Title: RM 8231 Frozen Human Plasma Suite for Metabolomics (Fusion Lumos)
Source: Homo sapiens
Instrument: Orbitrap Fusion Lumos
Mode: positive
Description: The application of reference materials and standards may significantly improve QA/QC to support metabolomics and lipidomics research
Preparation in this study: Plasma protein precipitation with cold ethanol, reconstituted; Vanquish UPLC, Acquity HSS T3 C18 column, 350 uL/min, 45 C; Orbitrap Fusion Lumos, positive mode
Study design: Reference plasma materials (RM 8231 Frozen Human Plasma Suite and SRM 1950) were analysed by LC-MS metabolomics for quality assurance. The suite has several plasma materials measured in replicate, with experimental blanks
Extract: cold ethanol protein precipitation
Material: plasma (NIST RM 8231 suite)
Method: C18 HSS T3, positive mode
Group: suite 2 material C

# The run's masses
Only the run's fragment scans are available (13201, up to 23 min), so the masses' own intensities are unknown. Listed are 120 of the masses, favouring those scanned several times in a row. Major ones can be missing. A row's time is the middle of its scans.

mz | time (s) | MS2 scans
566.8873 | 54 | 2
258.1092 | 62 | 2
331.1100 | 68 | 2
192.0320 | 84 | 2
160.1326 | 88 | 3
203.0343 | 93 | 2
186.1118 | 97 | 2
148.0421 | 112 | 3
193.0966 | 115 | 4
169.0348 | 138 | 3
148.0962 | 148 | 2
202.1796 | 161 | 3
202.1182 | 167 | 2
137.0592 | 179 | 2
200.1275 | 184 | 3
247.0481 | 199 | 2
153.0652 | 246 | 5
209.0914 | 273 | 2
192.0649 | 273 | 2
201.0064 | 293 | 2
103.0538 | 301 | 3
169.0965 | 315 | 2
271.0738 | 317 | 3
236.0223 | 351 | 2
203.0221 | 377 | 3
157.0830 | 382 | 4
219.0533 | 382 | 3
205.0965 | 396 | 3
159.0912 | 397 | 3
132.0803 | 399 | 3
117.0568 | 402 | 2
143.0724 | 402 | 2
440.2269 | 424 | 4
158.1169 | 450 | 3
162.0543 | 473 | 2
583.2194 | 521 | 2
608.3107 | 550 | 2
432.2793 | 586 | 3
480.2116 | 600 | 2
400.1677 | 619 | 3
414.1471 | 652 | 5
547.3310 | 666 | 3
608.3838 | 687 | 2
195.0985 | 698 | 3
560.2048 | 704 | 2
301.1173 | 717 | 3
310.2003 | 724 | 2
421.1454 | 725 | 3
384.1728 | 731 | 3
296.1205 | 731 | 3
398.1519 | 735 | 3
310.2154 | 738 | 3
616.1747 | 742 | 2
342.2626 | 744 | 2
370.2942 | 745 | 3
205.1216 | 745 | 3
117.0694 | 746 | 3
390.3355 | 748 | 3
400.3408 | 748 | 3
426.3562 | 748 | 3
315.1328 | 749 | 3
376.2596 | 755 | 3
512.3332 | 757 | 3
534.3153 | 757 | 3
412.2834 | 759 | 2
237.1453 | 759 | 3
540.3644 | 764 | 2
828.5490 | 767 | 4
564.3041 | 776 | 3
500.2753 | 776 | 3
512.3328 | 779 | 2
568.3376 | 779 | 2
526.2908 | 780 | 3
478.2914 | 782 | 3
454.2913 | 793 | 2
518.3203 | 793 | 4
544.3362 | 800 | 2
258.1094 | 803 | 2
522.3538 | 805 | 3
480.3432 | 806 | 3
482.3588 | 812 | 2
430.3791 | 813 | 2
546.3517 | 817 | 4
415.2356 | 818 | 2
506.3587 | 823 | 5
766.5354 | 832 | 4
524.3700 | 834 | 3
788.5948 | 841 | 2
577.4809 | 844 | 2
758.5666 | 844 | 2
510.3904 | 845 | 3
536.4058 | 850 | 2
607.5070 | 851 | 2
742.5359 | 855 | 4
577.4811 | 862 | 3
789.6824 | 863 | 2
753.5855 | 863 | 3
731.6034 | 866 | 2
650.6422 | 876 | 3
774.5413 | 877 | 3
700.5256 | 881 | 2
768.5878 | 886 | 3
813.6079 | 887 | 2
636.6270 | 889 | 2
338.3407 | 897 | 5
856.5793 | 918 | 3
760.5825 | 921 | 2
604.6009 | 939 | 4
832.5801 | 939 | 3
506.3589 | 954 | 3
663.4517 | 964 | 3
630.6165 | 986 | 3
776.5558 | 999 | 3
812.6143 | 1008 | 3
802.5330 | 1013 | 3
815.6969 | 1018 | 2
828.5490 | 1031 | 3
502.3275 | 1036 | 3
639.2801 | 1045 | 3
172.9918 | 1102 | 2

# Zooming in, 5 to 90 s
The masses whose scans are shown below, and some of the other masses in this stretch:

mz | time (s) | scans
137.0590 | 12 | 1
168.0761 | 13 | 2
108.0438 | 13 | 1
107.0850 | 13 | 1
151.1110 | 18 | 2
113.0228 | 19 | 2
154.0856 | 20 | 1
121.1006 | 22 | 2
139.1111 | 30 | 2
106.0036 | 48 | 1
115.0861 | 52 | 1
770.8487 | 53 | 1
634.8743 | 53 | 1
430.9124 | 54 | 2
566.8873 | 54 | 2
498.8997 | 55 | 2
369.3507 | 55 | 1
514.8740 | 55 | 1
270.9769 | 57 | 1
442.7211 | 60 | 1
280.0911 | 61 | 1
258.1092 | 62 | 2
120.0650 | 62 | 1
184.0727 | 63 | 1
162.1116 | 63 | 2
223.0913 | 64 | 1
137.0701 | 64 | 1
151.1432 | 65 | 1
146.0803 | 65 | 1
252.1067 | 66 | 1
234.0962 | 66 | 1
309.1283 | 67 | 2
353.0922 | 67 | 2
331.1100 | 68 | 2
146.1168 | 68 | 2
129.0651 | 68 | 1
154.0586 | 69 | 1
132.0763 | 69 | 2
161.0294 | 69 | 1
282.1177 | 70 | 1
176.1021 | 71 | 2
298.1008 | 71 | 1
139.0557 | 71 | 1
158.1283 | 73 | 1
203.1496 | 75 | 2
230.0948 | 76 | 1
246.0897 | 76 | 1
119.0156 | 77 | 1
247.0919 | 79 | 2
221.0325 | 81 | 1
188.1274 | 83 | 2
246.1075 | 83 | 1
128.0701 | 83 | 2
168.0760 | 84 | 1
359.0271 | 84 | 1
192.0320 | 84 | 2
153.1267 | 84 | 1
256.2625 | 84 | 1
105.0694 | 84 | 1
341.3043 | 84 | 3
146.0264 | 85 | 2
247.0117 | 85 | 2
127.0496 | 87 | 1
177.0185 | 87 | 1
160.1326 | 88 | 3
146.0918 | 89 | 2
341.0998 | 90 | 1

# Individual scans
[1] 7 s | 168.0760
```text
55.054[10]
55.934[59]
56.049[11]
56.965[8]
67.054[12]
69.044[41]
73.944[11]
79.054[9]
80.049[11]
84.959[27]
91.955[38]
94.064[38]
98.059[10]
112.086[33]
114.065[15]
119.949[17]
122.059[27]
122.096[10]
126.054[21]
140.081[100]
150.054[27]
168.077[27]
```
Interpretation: Composition C7H10N3O2+; not identified further. Another ion of the same compound would help confirm this. (p = 0.95).
Peaks:
55.054 C4H7+
56.049 C3H6N+
67.054 C5H7+
69.044 C3H5N2+
79.054 C6H7+
80.049 C5H6N+
94.064 C6H8N+
98.059 C5H8NO+
112.086 C5H10N3+
114.065 C4H8N3O+
126.054 C6H8NO2+
140.081 C6H10N3O+
168.077 precursor

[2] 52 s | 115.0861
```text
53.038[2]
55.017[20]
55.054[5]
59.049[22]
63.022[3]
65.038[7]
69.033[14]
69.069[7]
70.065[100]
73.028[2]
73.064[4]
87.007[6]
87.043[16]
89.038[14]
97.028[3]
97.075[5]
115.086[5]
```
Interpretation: Likely formula C5H10N2O ([M+H]+, ion C5H11N2O+). (p = 0.87). Class: Carboxylic acids and derivatives.
Ranked candidates:
3-aminopiperidin-2-one, NC1CCCNC1=O as [M+H]+, p=0.10
Ornithine, NCCCC(N)C(=O)O as [M+H-H2O]+, p=0.05
not listed, p=0.85
Peaks:
55.017 C3H3O+
55.054 C4H7+
59.049 C3H7O+
69.033 C4H5O+
70.065 C4H8N+
97.075 C5H9N2+
115.086 precursor

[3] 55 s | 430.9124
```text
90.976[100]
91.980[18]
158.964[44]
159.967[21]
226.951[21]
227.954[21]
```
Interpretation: Reads as salt cluster ion. (p = 0.84)

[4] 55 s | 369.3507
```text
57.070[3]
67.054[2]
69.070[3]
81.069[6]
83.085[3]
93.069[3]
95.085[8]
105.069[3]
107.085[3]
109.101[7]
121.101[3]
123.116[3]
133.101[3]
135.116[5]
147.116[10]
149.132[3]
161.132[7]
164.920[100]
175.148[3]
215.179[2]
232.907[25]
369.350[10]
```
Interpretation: Composition C27H45+; not identified further. Some main peaks are unassigned, so the spectrum may be mixed.

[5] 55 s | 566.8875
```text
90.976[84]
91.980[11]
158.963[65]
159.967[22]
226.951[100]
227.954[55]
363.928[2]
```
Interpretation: Reads as salt cluster ion. (p = 0.80)

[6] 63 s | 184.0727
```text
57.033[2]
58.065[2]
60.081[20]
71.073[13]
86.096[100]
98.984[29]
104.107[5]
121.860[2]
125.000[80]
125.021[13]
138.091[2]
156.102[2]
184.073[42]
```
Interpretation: Composition C7H15KNO2+; not identified further. Another ion of the same compound would help confirm this. (p = 0.98).
Peaks:
60.081 C3H10N+
86.096 C5H12N+
98.984 C2H4KO2+
104.107 C5H14NO+
125.000 C4H6KO2+
184.073 precursor

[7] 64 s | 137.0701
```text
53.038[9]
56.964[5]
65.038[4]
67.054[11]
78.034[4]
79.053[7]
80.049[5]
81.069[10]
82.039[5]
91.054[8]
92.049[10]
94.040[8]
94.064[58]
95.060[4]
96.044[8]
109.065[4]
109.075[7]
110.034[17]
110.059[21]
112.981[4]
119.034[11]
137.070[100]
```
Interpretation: Likely 1-Methylnicotinamide, C[n+]1cccc(C(N)=O)c1 (C7H9N2O, [M]+). (p = 0.82). Class: Pyridines and derivatives.
Ranked candidates for C7H9N2O [M]+:
1-Methylnicotinamide, C[n+]1cccc(C(N)=O)c1, p=0.82
not listed, p=0.18
Peaks:
53.038 C4H5+
65.038 C5H5+
67.054 C5H7+
78.034 C5H4N+
79.053 C6H7+
80.049 C5H6N+
81.069 C6H9+
92.049 C6H6N+
94.040 C6H6O+•
94.064 C6H8N+
95.060 C5H7N2+
96.044 C5H6NO+
109.075 C6H9N2+
110.059 C6H8NO+
137.070 precursor

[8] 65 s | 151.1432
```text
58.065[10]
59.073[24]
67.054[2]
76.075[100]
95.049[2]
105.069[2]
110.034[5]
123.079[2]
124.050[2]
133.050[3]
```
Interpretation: Composition C6H19N2O2+; not identified further. (p = 1.00). Class: Organonitrogen compounds.
Peaks:
58.065 C3H8N+
76.075 C3H10NO+

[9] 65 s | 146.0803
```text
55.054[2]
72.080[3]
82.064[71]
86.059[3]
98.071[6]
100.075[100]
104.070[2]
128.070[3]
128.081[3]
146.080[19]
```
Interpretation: Level 3: related to the [M+H]+ ion of 4-Methoxy-1-methylpyrrolidine-2-carboxylic acid, COC1CC(C(=O)O)N(C)C1, with -CH2 (-14.0157 Da). Ion C6H12NO3+, neutral C6H11NO3. Probably one CH2 fewer (demethylated form or lower homolog); the site is not known. The link is tentative.
Peaks:
55.054 C4H7+
82.064 C5H8N+
86.059 C4H8NO+
100.075 C5H10NO+
128.070 C6H10NO2+
146.080 precursor

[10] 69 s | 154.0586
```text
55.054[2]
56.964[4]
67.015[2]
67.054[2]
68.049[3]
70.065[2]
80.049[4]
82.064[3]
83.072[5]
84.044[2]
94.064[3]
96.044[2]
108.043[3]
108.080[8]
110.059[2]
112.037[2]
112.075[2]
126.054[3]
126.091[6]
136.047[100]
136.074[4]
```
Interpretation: Composition C4H9N3NaO2+; not identified further. (p = 0.94).
Ranked candidates for C4H9N3O2 [M+Na]+:
Creatine, CN(CC(=O)O)C(=N)N, p=0.38
2-carbamimidamidopropanoic acid, CC(NC(=N)N)C(=O)O, p=0.07
not listed, p=0.55
Peaks:
136.047 C4H7N3NaO+

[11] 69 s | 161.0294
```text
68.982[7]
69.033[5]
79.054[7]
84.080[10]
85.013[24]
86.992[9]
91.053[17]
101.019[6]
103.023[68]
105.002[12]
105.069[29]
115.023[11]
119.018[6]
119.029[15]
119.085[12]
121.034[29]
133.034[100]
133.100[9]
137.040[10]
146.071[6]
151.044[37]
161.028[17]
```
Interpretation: Neutral losses: CO to 133.034, CH2O2 to 115.023.

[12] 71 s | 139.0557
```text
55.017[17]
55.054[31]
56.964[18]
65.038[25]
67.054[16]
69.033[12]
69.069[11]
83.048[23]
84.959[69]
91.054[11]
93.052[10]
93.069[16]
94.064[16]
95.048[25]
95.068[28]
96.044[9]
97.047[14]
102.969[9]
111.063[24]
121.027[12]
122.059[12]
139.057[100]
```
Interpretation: Fragments with one fitting formula: 93.069 C7H9+, 91.054 C7H7+, 67.054 C5H7+, 65.038 C5H5+, 55.054 C4H7+. Possible markers: 91.054 (benzyl or tropylium).

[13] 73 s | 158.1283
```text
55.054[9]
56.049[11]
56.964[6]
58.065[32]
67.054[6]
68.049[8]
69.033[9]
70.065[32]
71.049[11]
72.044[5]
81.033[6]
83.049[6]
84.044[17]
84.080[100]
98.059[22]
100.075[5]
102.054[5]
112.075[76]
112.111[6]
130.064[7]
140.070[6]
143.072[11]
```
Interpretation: Composition C7H16N3O+; not identified further. Possibly formed in the source. (p = 0.98).
Peaks:
55.054 C4H7+
56.049 C3H6N+
58.065 C3H8N+
67.054 C5H7+
68.049 C4H6N+
69.033 C4H5O+
70.065 C4H8N+
71.049 C4H7O+
72.044 C3H6NO+
81.033 C5H5O+
83.049 C5H7O+
84.044 C4H6NO+
84.080 C5H10N+
98.059 C5H8NO+
100.075 C5H10NO+
112.075 C6H10NO+

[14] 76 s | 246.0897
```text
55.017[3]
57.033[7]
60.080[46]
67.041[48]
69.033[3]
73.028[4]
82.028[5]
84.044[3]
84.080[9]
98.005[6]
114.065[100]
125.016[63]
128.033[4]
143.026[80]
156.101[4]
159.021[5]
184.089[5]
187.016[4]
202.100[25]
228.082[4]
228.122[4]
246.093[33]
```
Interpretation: Likely formula C9H16N3O3S ([M]+, ion C9H16N3O3S+). (p = 0.74).
Ranked candidates:
C[N+](C)(C)C(C(=O)[O-])C(O)c1c[nH]c(=S)[nH]1 as [M]+, p=0.18
C[N+](C)(C)C(Cc1cnc(SO)[nH]1)C(=O)O as [M]+, p=0.06
not listed, p=0.76
Peaks:
57.033 C3H5O+
60.080 C3H10N+
73.028 C3H5O2+
82.028 C4H4NO+
84.080 C5H10N+
98.005 C4H4NS+
114.065 C4H8N3O+
125.016 C5H5N2S+
143.026 C5H7N2OS+
156.101 C8H14NO2+
159.021 C5H7N2O2S+
184.089 C8H14N3S+
187.016 C6H7N2O3S+
202.100 C8H16N3OS+

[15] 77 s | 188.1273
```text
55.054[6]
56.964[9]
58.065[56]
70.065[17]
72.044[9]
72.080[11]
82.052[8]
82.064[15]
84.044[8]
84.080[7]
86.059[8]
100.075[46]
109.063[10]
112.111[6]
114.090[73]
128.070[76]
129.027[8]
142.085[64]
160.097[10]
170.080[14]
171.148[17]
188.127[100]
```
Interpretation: Composition C9H18NO3+; not identified further. (p = 0.98).
Peaks:
55.054 C4H7+
58.065 C3H8N+
70.065 C4H8N+
72.044 C3H6NO+
72.080 C4H10N+
82.064 C5H8N+
84.044 C4H6NO+
84.080 C5H10N+
86.059 C4H8NO+
100.075 C5H10NO+
112.111 C7H14N+
114.090 C6H12NO+
128.070 C6H10NO2+
142.085 C7H12NO2+
160.097 C7H14NO3+
188.127 precursor

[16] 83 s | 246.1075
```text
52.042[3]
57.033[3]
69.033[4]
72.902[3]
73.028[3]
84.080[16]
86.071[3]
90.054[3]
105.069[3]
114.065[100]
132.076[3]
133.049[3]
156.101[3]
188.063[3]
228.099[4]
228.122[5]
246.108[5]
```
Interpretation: Composition C9H16N3O5+; not identified further. (p = 0.98).
Peaks:
84.080 C5H10N+
114.065 C4H8N3O+
246.108 precursor

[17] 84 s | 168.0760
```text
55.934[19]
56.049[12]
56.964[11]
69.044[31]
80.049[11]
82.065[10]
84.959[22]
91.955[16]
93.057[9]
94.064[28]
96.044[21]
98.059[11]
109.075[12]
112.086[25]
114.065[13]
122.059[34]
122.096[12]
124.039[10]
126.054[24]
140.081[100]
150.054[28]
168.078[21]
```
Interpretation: Tentative composition C7H10N3O2+. (p = 0.74).
Peaks:
56.049 C3H6N+
69.044 C3H5N2+
80.049 C5H6N+
82.065 C5H8N+
94.064 C6H8N+
96.044 C5H6NO+
98.059 C5H8NO+
109.075 C6H9N2+
112.086 C5H10N3+
114.065 C4H8N3O+
124.039 C6H6NO2+
126.054 C6H8NO2+
140.081 C6H10N3O+

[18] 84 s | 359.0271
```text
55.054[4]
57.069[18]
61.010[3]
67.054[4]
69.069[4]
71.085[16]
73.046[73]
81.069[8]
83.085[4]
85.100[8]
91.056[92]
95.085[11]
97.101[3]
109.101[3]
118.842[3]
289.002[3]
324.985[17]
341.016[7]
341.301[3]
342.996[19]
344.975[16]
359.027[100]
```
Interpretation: Fragments with one fitting formula: 95.085 C7H11+, 85.100 C6H13+, 81.069 C6H9+, 71.085 C5H11+, 57.069 C4H9+.

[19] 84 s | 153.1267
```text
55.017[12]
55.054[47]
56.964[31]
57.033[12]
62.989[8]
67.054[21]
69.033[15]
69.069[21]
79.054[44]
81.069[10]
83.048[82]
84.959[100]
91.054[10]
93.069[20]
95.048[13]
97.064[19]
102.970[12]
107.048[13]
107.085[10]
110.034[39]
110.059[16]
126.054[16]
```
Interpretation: Likely formula C10H16O ([M+H]+, ion C10H17O+). (p = 0.72).
Ranked candidates for C10H16O [M+H]+:
2,4-Decadienal, CCCCCC=CC=CC=O, p=0.24
dec-1-en-4-yn-3-ol, C=CC(O)C#CCCCCC, p=0.05
not listed, p=0.71
Peaks:
55.017 C3H3O+
55.054 C4H7+
57.033 C3H5O+
67.054 C5H7+
69.033 C4H5O+
69.069 C5H9+
79.054 C6H7+
81.069 C6H9+
83.048 C5H7O+
91.054 C7H7+
93.069 C7H9+
95.048 C6H7O+
97.064 C6H9O+
107.085 C8H11+

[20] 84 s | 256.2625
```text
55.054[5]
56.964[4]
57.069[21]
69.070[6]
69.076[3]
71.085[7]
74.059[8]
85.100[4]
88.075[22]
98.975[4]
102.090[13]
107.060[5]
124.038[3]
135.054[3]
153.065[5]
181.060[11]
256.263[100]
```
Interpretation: Likely Palmitamide, CCCCCCCCCCCCCCCC(N)=O or a close isomer (C16H33NO, [M+H]+). (p = 0.74). Class: Fatty Acyls.
Ranked candidates for C16H33NO [M+H]+:
Palmitamide, CCCCCCCCCCCCCCCC(N)=O, p=0.42
not listed, p=0.58
Peaks:
55.054 C4H7+
57.069 C4H9+
69.070 C5H9+
71.085 C5H11+
74.059 C3H8NO+
85.100 C6H13+
88.075 C4H10NO+
102.090 C5H12NO+
256.263 precursor

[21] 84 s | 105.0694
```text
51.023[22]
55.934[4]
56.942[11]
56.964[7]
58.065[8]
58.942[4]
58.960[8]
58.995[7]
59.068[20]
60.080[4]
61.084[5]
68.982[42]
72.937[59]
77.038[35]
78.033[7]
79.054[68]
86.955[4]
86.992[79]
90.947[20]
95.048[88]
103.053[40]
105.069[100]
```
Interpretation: Tentative composition C8H9+.

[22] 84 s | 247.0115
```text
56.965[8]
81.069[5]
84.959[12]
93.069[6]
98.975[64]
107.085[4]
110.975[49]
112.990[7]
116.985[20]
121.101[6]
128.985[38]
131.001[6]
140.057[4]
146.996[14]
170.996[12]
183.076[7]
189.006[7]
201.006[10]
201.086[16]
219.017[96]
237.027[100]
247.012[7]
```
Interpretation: Reads as calcium adduct ion (CaC7H11O7+). (p = 0.86)

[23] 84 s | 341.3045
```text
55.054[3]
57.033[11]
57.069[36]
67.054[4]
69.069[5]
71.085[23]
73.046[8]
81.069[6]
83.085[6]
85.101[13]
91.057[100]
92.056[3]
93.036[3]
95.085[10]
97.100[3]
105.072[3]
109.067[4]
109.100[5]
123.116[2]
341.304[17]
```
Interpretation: Composition C21H41O3+; not identified further. Some main peaks are unassigned, so the spectrum may be mixed.

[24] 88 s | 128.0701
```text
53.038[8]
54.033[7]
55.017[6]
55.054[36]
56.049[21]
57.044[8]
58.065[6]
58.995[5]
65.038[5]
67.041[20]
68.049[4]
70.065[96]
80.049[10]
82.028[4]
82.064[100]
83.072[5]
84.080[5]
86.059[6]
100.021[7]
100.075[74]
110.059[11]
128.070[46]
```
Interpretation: Composition C6H10NO2+; not identified further. (p = 0.99).
Peaks:
53.038 C4H5+
54.033 C3H4N+
55.017 C3H3O+
55.054 C4H7+
56.049 C3H6N+
58.065 C3H8N+
65.038 C5H5+
68.049 C4H6N+
70.065 C4H8N+
80.049 C5H6N+
82.064 C5H8N+
84.080 C5H10N+
86.059 C4H8NO+
100.075 C5H10NO+
110.059 C6H8NO+
128.070 precursor

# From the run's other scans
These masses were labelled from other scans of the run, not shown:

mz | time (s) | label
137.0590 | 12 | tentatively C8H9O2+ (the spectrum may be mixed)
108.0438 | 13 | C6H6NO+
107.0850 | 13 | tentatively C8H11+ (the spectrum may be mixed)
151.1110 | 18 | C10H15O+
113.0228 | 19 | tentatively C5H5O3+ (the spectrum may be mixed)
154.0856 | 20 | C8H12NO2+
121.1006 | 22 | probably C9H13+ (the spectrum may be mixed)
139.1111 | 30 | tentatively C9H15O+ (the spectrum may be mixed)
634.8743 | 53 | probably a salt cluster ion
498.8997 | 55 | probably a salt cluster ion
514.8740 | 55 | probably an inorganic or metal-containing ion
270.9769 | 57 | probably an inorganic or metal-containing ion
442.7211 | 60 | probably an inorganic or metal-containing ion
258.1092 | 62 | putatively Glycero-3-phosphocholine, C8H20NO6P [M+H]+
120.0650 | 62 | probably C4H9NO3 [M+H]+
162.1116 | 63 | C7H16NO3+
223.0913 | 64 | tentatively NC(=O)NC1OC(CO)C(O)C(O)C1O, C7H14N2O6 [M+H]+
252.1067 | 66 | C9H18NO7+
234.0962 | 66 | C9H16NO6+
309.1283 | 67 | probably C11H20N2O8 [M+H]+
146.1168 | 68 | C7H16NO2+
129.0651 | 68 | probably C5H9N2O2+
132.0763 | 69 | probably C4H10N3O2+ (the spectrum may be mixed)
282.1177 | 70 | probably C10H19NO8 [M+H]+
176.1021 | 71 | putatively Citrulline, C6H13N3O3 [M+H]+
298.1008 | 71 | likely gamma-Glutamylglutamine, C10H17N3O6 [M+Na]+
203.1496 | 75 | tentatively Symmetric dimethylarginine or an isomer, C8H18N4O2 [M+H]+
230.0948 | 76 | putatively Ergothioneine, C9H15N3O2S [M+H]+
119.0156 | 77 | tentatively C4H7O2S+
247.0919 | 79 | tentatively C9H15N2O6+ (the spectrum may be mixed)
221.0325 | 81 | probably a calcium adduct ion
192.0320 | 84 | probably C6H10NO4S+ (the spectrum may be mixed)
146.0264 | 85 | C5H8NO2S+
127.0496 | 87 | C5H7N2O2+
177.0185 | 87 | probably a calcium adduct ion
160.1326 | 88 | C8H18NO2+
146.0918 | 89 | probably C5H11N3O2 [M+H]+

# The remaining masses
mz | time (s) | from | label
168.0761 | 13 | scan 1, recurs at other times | probably C7H10N3O2+ (perhaps background, or a peak's tail)
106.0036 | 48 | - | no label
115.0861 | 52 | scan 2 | probably C5H10N2O [M+H]+
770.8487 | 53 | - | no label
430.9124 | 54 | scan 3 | probably a salt cluster ion
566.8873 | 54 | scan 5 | probably a salt cluster ion
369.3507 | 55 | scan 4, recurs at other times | probably C27H45+ (the spectrum may be mixed) (perhaps background, or a peak's tail)
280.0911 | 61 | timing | probably [M+Na]+ of the molecule that gives 258.1092 (putatively Glycero-3-phosphocholine)
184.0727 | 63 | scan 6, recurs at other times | probably C7H15KNO2+ (perhaps background, or a peak's tail)
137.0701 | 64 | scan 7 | likely 1-Methylnicotinamide, C7H9N2O [M]+
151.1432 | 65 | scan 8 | C6H19N2O2+
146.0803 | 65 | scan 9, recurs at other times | probably C6H11NO3 [M+H]+ (perhaps background, or a peak's tail)
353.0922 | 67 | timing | probably [M+2Na-H]+ of the molecule that gives 309.1283 (C11H20N2O8)
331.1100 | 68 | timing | probably [M+Na]+ of the molecule that gives 309.1283 (C11H20N2O8)
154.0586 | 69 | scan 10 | C4H9N3NaO2+
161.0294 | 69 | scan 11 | no label
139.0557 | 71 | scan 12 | no label
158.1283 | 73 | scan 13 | C7H16N3O+
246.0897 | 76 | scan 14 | probably C9H16N3O3S [M]+
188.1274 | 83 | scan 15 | C9H18NO3+
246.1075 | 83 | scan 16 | C9H16N3O5+
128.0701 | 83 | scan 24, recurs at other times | C6H10NO2+ (perhaps background, or a peak's tail)
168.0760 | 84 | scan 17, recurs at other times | tentatively C7H10N3O2+ (perhaps background, or a peak's tail)
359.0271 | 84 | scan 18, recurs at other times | no label (perhaps background, or a peak's tail)
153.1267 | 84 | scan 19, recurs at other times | probably C10H16O [M+H]+ (perhaps background, or a peak's tail)
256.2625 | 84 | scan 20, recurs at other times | likely Palmitamide or an isomer, C16H33NO [M+H]+, usually a lab contaminant (perhaps background, or a peak's tail)
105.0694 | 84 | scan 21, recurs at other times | tentatively C8H9+ (perhaps background, or a peak's tail)
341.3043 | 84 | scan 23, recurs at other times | probably C21H41O3+ (the spectrum may be mixed) (perhaps background, or a peak's tail)
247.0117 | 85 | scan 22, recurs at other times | probably a calcium adduct ion (perhaps background, or a peak's tail)
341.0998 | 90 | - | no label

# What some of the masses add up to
- At 62 s, 2 masses probably come from one molecule, putatively Glycero-3-phosphocholine (C8H20NO6P): 258.1092 [M+H]+ and 280.0911 [M+Na]+.
- At 67 s, 3 masses probably come from one molecule, C11H20N2O8: 309.1283 [M+H]+, 331.1100 [M+Na]+ and 353.0922 [M+2Na-H]+.